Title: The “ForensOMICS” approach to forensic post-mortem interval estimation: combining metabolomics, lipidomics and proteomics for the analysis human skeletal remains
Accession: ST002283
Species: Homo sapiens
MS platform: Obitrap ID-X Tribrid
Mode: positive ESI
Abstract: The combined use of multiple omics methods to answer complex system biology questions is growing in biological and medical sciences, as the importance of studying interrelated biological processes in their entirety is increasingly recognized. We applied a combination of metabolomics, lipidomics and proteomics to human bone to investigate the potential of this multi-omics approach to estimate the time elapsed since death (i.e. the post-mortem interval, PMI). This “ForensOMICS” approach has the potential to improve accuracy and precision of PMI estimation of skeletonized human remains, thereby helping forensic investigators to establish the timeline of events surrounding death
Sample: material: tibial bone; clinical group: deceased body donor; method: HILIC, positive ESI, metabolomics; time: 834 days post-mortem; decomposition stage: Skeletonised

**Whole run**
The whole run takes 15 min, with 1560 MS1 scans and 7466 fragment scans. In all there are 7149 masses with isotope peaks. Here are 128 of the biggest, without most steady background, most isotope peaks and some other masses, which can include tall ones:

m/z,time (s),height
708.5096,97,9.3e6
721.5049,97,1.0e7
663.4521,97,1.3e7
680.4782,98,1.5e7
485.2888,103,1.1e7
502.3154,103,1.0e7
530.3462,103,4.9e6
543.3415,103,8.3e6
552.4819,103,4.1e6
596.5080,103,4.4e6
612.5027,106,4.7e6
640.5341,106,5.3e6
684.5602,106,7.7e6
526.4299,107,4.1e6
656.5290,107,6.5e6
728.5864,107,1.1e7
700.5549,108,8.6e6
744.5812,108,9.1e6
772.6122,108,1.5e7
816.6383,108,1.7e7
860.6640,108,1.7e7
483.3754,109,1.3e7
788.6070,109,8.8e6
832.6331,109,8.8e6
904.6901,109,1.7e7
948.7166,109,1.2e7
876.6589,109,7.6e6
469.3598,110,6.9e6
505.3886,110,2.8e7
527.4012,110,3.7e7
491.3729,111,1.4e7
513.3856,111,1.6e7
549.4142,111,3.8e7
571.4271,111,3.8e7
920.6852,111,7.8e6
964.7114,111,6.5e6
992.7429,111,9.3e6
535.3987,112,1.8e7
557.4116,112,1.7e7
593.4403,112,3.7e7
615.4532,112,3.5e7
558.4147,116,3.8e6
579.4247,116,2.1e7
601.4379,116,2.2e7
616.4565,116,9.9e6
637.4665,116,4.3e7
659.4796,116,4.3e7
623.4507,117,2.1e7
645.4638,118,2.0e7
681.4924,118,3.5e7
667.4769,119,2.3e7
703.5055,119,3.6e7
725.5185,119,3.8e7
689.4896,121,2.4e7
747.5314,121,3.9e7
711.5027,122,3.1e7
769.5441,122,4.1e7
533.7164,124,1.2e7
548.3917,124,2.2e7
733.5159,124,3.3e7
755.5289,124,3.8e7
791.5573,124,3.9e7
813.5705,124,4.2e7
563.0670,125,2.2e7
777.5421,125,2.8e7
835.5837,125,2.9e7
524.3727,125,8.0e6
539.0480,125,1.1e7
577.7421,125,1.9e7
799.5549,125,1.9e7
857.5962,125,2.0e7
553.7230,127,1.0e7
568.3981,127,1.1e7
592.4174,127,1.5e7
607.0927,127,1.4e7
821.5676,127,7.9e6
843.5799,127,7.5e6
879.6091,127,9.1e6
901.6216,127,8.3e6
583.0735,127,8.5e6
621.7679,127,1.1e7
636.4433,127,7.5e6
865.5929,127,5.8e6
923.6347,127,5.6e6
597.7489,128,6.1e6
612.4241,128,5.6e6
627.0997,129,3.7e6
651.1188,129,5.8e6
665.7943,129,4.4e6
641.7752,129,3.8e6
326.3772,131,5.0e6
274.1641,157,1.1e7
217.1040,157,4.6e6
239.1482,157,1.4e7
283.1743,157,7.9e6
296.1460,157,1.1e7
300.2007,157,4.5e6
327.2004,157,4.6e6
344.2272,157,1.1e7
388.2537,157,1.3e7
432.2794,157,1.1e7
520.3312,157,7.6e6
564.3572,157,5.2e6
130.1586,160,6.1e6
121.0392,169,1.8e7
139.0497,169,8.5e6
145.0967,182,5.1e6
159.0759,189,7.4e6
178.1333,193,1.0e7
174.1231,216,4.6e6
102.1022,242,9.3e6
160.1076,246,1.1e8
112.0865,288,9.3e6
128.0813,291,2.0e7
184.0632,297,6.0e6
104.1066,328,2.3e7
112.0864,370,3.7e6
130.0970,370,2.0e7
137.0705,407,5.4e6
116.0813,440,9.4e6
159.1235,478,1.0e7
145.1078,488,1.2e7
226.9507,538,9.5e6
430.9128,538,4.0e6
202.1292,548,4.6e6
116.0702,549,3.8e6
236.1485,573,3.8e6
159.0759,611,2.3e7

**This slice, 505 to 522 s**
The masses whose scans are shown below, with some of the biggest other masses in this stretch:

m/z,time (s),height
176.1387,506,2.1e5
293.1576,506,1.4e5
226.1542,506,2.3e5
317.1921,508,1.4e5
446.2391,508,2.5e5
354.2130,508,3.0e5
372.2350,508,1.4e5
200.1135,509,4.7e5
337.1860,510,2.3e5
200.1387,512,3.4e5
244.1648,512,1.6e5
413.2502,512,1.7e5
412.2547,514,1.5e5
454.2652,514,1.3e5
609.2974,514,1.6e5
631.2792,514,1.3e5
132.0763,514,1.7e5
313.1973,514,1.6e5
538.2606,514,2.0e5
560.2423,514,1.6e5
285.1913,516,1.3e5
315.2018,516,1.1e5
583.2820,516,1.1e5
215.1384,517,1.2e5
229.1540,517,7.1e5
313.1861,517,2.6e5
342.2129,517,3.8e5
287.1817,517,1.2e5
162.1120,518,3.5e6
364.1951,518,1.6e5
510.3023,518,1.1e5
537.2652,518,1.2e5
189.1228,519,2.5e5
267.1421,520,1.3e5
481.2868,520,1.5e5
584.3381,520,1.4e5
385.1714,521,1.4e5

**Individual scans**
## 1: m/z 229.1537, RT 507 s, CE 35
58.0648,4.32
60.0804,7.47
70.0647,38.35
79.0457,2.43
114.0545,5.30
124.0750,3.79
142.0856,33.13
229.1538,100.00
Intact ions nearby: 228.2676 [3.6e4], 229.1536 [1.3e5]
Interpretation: Ion formula C11H21N2O3+; adduct and structure open. Class: Carboxylic acids and derivatives.
Peaks:
m/z 229.1538 C11H21N2O3+ (precursor)
m/z 142.0856 C7H12NO2+ loss of C4H9NO
m/z 124.0750 C7H10NO+
m/z 114.0545 C5H8NO2+
m/z 70.0647 C4H8N+
m/z 60.0804 C3H10N+
m/z 58.0648 C3H8N+

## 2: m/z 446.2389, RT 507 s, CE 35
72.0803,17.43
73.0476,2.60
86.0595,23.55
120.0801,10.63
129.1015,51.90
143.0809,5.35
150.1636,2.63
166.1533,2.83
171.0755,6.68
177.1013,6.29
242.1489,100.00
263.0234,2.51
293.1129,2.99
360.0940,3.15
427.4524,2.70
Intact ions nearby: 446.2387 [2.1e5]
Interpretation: No formula scored well. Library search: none.

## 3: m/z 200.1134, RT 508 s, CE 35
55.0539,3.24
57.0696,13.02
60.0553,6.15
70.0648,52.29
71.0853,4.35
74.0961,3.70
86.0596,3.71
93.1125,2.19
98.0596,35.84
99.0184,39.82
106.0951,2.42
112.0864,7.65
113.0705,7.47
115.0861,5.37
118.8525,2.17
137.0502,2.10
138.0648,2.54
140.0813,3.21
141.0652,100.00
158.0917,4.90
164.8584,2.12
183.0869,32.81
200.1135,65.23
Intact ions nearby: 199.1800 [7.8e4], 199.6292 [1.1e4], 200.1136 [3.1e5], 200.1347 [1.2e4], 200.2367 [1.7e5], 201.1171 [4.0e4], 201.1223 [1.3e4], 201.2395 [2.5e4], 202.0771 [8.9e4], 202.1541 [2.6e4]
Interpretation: Likely formula C7H13N5O2 ([M+H]+, ion C7H14N5O2+).
Peaks:
m/z 200.1135 C7H14N5O2+ (precursor)
m/z 183.0869 C7H11N4O2+ loss of NH3
m/z 158.0917 C6H12N3O2+ loss of CH2N2
m/z 141.0652 C6H9N2O2+ loss of CH5N3
m/z 115.0861 C5H11N2O+ loss of C2H3N3O
m/z 113.0705 C5H9N2O+ loss of C2H5N3O
m/z 112.0864 C5H10N3+ loss of C2H4N2O2
m/z 99.0184 C3H3N2O2+
m/z 98.0596 C5H8NO+
m/z 70.0648 C4H8N+
m/z 57.0696 C4H9+
Structure candidates for C7H13N5O2 [M+H]+, most likely first:
2-[3-(2,5-dioxoimidazolidin-4-yl)propyl]guanidine, NC(N)=NCCCC1NC(=O)NC1=O 0.18
2-[(1S)-1-(2,5-dioxoimidazolidin-4-yl)propyl]guanidine, CCC(N=C(N)N)C1NC(=O)NC1=O 0.07
something else 0.75

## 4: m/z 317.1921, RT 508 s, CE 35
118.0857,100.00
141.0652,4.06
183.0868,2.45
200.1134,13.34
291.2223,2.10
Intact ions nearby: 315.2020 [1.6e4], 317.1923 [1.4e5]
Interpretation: No formula scored well. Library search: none.

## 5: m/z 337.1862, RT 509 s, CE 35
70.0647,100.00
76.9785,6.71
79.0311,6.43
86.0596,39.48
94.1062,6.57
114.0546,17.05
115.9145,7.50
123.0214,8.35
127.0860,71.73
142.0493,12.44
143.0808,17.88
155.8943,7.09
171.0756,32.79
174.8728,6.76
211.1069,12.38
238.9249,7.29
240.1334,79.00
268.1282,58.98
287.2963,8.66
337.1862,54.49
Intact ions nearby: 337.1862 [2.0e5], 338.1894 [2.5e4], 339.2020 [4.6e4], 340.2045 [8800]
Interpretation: Likely formula C16H24N4O4 ([M+H]+, ion C16H25N4O4+).
Peaks:
m/z 337.1862 C16H25N4O4+ (precursor)
m/z 268.1282 C12H18N3O4+ loss of C4H7N
m/z 240.1334 C11H18N3O3+ loss of C5H7NO
m/z 211.1069 C10H15N2O3+
m/z 171.0756 C7H11N2O3+
m/z 143.0808 C6H11N2O2+
m/z 142.0493 C6H8NO3+
m/z 127.0860 C6H11N2O+
m/z 114.0546 C5H8NO2+
m/z 86.0596 C4H8NO+
m/z 70.0647 C4H8N+

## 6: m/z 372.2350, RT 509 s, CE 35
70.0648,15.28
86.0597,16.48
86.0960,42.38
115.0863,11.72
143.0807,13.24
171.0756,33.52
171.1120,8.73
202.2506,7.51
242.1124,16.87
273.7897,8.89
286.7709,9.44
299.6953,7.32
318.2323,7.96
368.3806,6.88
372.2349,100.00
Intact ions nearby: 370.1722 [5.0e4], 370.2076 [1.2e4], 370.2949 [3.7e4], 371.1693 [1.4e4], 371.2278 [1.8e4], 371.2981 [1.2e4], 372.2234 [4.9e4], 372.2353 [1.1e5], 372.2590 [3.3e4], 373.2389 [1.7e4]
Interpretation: No formula scored well. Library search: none.

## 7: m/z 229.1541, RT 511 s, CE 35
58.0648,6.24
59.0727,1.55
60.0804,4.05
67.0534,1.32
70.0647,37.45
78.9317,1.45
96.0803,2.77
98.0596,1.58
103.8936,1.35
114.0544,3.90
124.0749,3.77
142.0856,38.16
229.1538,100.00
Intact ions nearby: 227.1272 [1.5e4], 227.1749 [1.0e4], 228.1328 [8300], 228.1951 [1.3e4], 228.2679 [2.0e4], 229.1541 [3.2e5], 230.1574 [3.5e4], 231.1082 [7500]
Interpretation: Ion formula C11H21N2O3+; adduct and structure open. Class: Carboxylic acids and derivatives.
Peaks:
m/z 229.1538 C11H21N2O3+ (precursor)
m/z 142.0856 C7H12NO2+ loss of C4H9NO
m/z 124.0749 C7H10NO+
m/z 114.0544 C5H8NO2+
m/z 98.0596 C5H8NO+
m/z 96.0803 C6H10N+
m/z 70.0647 C4H8N+
m/z 60.0804 C3H10N+
m/z 58.0648 C3H8N+

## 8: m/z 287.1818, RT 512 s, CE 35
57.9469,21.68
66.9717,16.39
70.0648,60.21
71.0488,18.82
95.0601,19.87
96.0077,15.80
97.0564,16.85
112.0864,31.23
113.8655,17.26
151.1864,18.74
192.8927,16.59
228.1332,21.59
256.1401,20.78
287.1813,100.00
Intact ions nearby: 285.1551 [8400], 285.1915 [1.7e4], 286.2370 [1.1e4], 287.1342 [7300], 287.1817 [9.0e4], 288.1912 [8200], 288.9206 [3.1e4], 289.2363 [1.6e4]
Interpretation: Tentative composition C11H23N6O3+. Another ion of the same compound would help confirm this.
Peaks:
m/z 287.1813 C11H23N6O3+ (precursor)
m/z 256.1401 C10H18N5O3+ loss of CH5N
m/z 228.1332 C10H18N3O3+ loss of CH5N3
m/z 112.0864 C5H10N3+
m/z 96.0077 C4H2NO2+
m/z 95.0601 C5H7N2+
m/z 71.0488 C4H7O+
m/z 70.0648 C4H8N+

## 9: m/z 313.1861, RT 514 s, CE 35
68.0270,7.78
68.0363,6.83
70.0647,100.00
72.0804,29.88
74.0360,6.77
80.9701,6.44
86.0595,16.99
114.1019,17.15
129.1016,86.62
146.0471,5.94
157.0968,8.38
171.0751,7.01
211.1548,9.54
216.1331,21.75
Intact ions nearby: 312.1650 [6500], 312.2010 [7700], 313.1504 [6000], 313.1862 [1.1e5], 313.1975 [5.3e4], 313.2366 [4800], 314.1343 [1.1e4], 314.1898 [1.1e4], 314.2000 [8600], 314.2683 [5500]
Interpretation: Likely formula C14H24N4O4 ([M+H]+, ion C14H25N4O4+).
Peaks:
m/z 216.1331 C9H18N3O3+ loss of C5H7NO
m/z 211.1548 C10H19N4O+
m/z 171.0751 C7H11N2O3+
m/z 157.0968 C7H13N2O2+
m/z 129.1016 C6H13N2O+
m/z 114.1019 C5H12N3+
m/z 86.0595 C4H8NO+
m/z 72.0804 C4H10N+
m/z 70.0647 C4H8N+

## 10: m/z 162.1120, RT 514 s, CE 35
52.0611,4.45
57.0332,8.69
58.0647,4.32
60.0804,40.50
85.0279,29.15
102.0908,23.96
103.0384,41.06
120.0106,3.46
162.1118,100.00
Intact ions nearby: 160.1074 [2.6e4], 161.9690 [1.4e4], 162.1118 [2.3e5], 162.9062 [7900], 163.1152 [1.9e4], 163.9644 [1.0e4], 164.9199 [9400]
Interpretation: Ion formula C7H16NO3+; adduct and structure open.
Peaks:
m/z 162.1118 C7H16NO3+ (precursor)
m/z 103.0384 C4H7O3+ loss of C3H9N
m/z 102.0908 C5H12NO+ loss of C2H4O2
m/z 85.0279 C4H5O2+
m/z 60.0804 C3H10N+
m/z 58.0647 C3H8N+
m/z 57.0332 C3H5O+

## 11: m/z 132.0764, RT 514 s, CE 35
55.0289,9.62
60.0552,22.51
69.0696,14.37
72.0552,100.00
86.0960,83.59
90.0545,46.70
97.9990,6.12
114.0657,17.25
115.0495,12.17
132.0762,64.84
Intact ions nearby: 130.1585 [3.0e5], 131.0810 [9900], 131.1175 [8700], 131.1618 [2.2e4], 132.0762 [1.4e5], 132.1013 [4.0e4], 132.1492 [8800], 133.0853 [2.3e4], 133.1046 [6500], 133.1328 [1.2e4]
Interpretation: Likely 3-Guanidinopropionic acid, NC(N)=NCCC(=O)O (C4H9N3O2, [M+H]+).
Peaks:
m/z 132.0762 C4H10N3O2+ (precursor)
m/z 115.0495 C4H7N2O2+ loss of NH3
m/z 114.0657 C4H8N3O+ loss of H2O
m/z 90.0545 C3H8NO2+ loss of CH2N2
m/z 55.0289 C2H3N2+ loss of C2H7NO2
Structure candidates for C4H9N3O2 [M+H]+, most likely first:
3-Guanidinopropionic acid, NC(N)=NCCC(=O)O 0.72
3-(hydrazinylmethylideneamino)propanoic acid, NN=CNCCC(=O)O 0.05
something else 0.23

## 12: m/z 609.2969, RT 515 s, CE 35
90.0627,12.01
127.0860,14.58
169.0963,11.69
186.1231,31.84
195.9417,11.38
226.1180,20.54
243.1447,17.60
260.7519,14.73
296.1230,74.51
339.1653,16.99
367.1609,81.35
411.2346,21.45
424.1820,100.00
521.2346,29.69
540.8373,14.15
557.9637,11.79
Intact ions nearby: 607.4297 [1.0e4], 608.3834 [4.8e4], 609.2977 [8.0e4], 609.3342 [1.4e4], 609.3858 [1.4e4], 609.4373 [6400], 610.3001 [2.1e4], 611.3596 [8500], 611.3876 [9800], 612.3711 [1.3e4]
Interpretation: Tentative composition C26H41N8O9+.
Peaks:
m/z 243.1447 C10H19N4O3+
m/z 226.1180 C10H16N3O3+
m/z 186.1231 C8H16N3O2+
m/z 169.0963 C8H13N2O2+
m/z 127.0860 C6H11N2O+

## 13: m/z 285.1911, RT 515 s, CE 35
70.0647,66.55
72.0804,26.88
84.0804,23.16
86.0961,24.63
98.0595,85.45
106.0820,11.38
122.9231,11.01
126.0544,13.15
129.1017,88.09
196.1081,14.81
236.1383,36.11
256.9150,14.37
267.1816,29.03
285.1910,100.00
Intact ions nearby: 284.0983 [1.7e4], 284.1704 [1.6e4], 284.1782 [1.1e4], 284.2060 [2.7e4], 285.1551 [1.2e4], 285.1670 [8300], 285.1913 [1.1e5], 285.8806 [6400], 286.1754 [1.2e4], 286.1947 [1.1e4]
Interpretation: Tentative composition C13H25N4O3+. Another ion of the same compound would help confirm this.
Peaks:
m/z 285.1910 C13H25N4O3+ (precursor)
m/z 236.1383 C12H18N3O2+
m/z 196.1081 C11H16O3+•
m/z 129.1017 C6H13N2O+
m/z 126.0544 C6H8NO2+
m/z 98.0595 C5H8NO+
m/z 86.0961 C5H12N+
m/z 84.0804 C5H10N+
m/z 72.0804 C4H10N+
m/z 70.0647 C4H8N+

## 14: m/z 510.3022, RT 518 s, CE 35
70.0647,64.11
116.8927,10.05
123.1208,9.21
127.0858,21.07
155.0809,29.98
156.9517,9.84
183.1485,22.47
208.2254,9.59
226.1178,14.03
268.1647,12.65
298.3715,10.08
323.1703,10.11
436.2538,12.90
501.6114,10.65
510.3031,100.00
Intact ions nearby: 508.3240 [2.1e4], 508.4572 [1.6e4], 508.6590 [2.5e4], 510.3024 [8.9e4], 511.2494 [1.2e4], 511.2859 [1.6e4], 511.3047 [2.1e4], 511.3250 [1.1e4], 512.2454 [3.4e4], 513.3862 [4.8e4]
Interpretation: No formula scored well. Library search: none.

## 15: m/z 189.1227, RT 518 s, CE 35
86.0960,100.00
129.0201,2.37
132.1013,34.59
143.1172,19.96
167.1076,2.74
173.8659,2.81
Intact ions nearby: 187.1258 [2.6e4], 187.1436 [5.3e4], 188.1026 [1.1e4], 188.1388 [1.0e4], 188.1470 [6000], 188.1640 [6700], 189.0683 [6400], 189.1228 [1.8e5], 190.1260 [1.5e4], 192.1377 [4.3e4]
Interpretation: Likely formula C8H16N2O3 ([M+H]+, ion C8H17N2O3+). Class: Carboxylic acids and derivatives.
Peaks:
m/z 143.1172 C7H15N2O+ loss of CH2O2
m/z 132.1013 C6H14NO2+ loss of C2H3NO
m/z 86.0960 C5H12N+
Structure candidates for C8H16N2O3 [M+H]+, most likely first:
Gly-Ile, CCC(C)C(NC(=O)CN)C(=O)O 0.16
Gly-Leu, CC(C)CC(NC(=O)CN)C(=O)O 0.12
something else 0.72

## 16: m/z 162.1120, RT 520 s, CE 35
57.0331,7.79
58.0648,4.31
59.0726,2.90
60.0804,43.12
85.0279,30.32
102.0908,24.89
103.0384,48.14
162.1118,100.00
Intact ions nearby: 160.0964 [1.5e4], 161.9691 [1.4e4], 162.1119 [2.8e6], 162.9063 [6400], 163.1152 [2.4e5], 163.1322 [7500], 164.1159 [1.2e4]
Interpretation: Ion formula C7H16NO3+; adduct and structure open.
Peaks:
m/z 162.1118 C7H16NO3+ (precursor)
m/z 103.0384 C4H7O3+ loss of C3H9N
m/z 102.0908 C5H12NO+ loss of C2H4O2
m/z 85.0279 C4H5O2+
m/z 60.0804 C3H10N+
m/z 58.0648 C3H8N+
m/z 57.0331 C3H5O+

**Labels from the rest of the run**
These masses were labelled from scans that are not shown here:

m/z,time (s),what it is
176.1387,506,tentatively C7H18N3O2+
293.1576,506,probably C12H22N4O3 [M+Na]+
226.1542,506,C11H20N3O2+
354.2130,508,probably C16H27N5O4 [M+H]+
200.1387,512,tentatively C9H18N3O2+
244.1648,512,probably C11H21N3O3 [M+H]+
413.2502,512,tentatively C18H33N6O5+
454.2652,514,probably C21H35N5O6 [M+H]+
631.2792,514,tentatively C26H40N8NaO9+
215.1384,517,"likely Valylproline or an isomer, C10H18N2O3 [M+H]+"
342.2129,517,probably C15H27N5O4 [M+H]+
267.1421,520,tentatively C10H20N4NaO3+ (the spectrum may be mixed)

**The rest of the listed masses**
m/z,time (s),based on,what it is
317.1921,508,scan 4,unlabelled
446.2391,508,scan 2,unlabelled
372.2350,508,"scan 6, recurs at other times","unlabelled (perhaps background, or a peak's tail)"
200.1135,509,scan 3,probably C7H13N5O2 [M+H]+
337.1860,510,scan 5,probably C16H24N4O4 [M+H]+
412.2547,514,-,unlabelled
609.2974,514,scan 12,tentatively C26H41N8O9+
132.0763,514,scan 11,"likely 3-Guanidinopropionic acid, C4H9N3O2 [M+H]+"
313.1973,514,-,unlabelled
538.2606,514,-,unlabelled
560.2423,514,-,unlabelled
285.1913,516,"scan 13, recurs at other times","tentatively C13H25N4O3+ (perhaps background, or a peak's tail)"
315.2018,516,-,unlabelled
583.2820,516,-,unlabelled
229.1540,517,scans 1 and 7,C11H21N2O3+
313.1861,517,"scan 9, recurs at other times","probably C14H24N4O4 [M+H]+ (perhaps background, or a peak's tail)"
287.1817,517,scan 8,tentatively C11H23N6O3+
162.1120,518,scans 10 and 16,C7H16NO3+
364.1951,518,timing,probably [M+Na]+ of the molecule that gives 342.2129 (C15H27N5O4)
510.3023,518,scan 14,unlabelled
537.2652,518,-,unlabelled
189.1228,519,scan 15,probably C8H16N2O3 [M+H]+
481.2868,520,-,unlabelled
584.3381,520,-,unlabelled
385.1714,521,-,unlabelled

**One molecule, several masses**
- At 517 s, 2 masses probably come from one molecule, C15H27N5O4: 342.2129 [M+H]+ and 364.1951 [M+Na]+.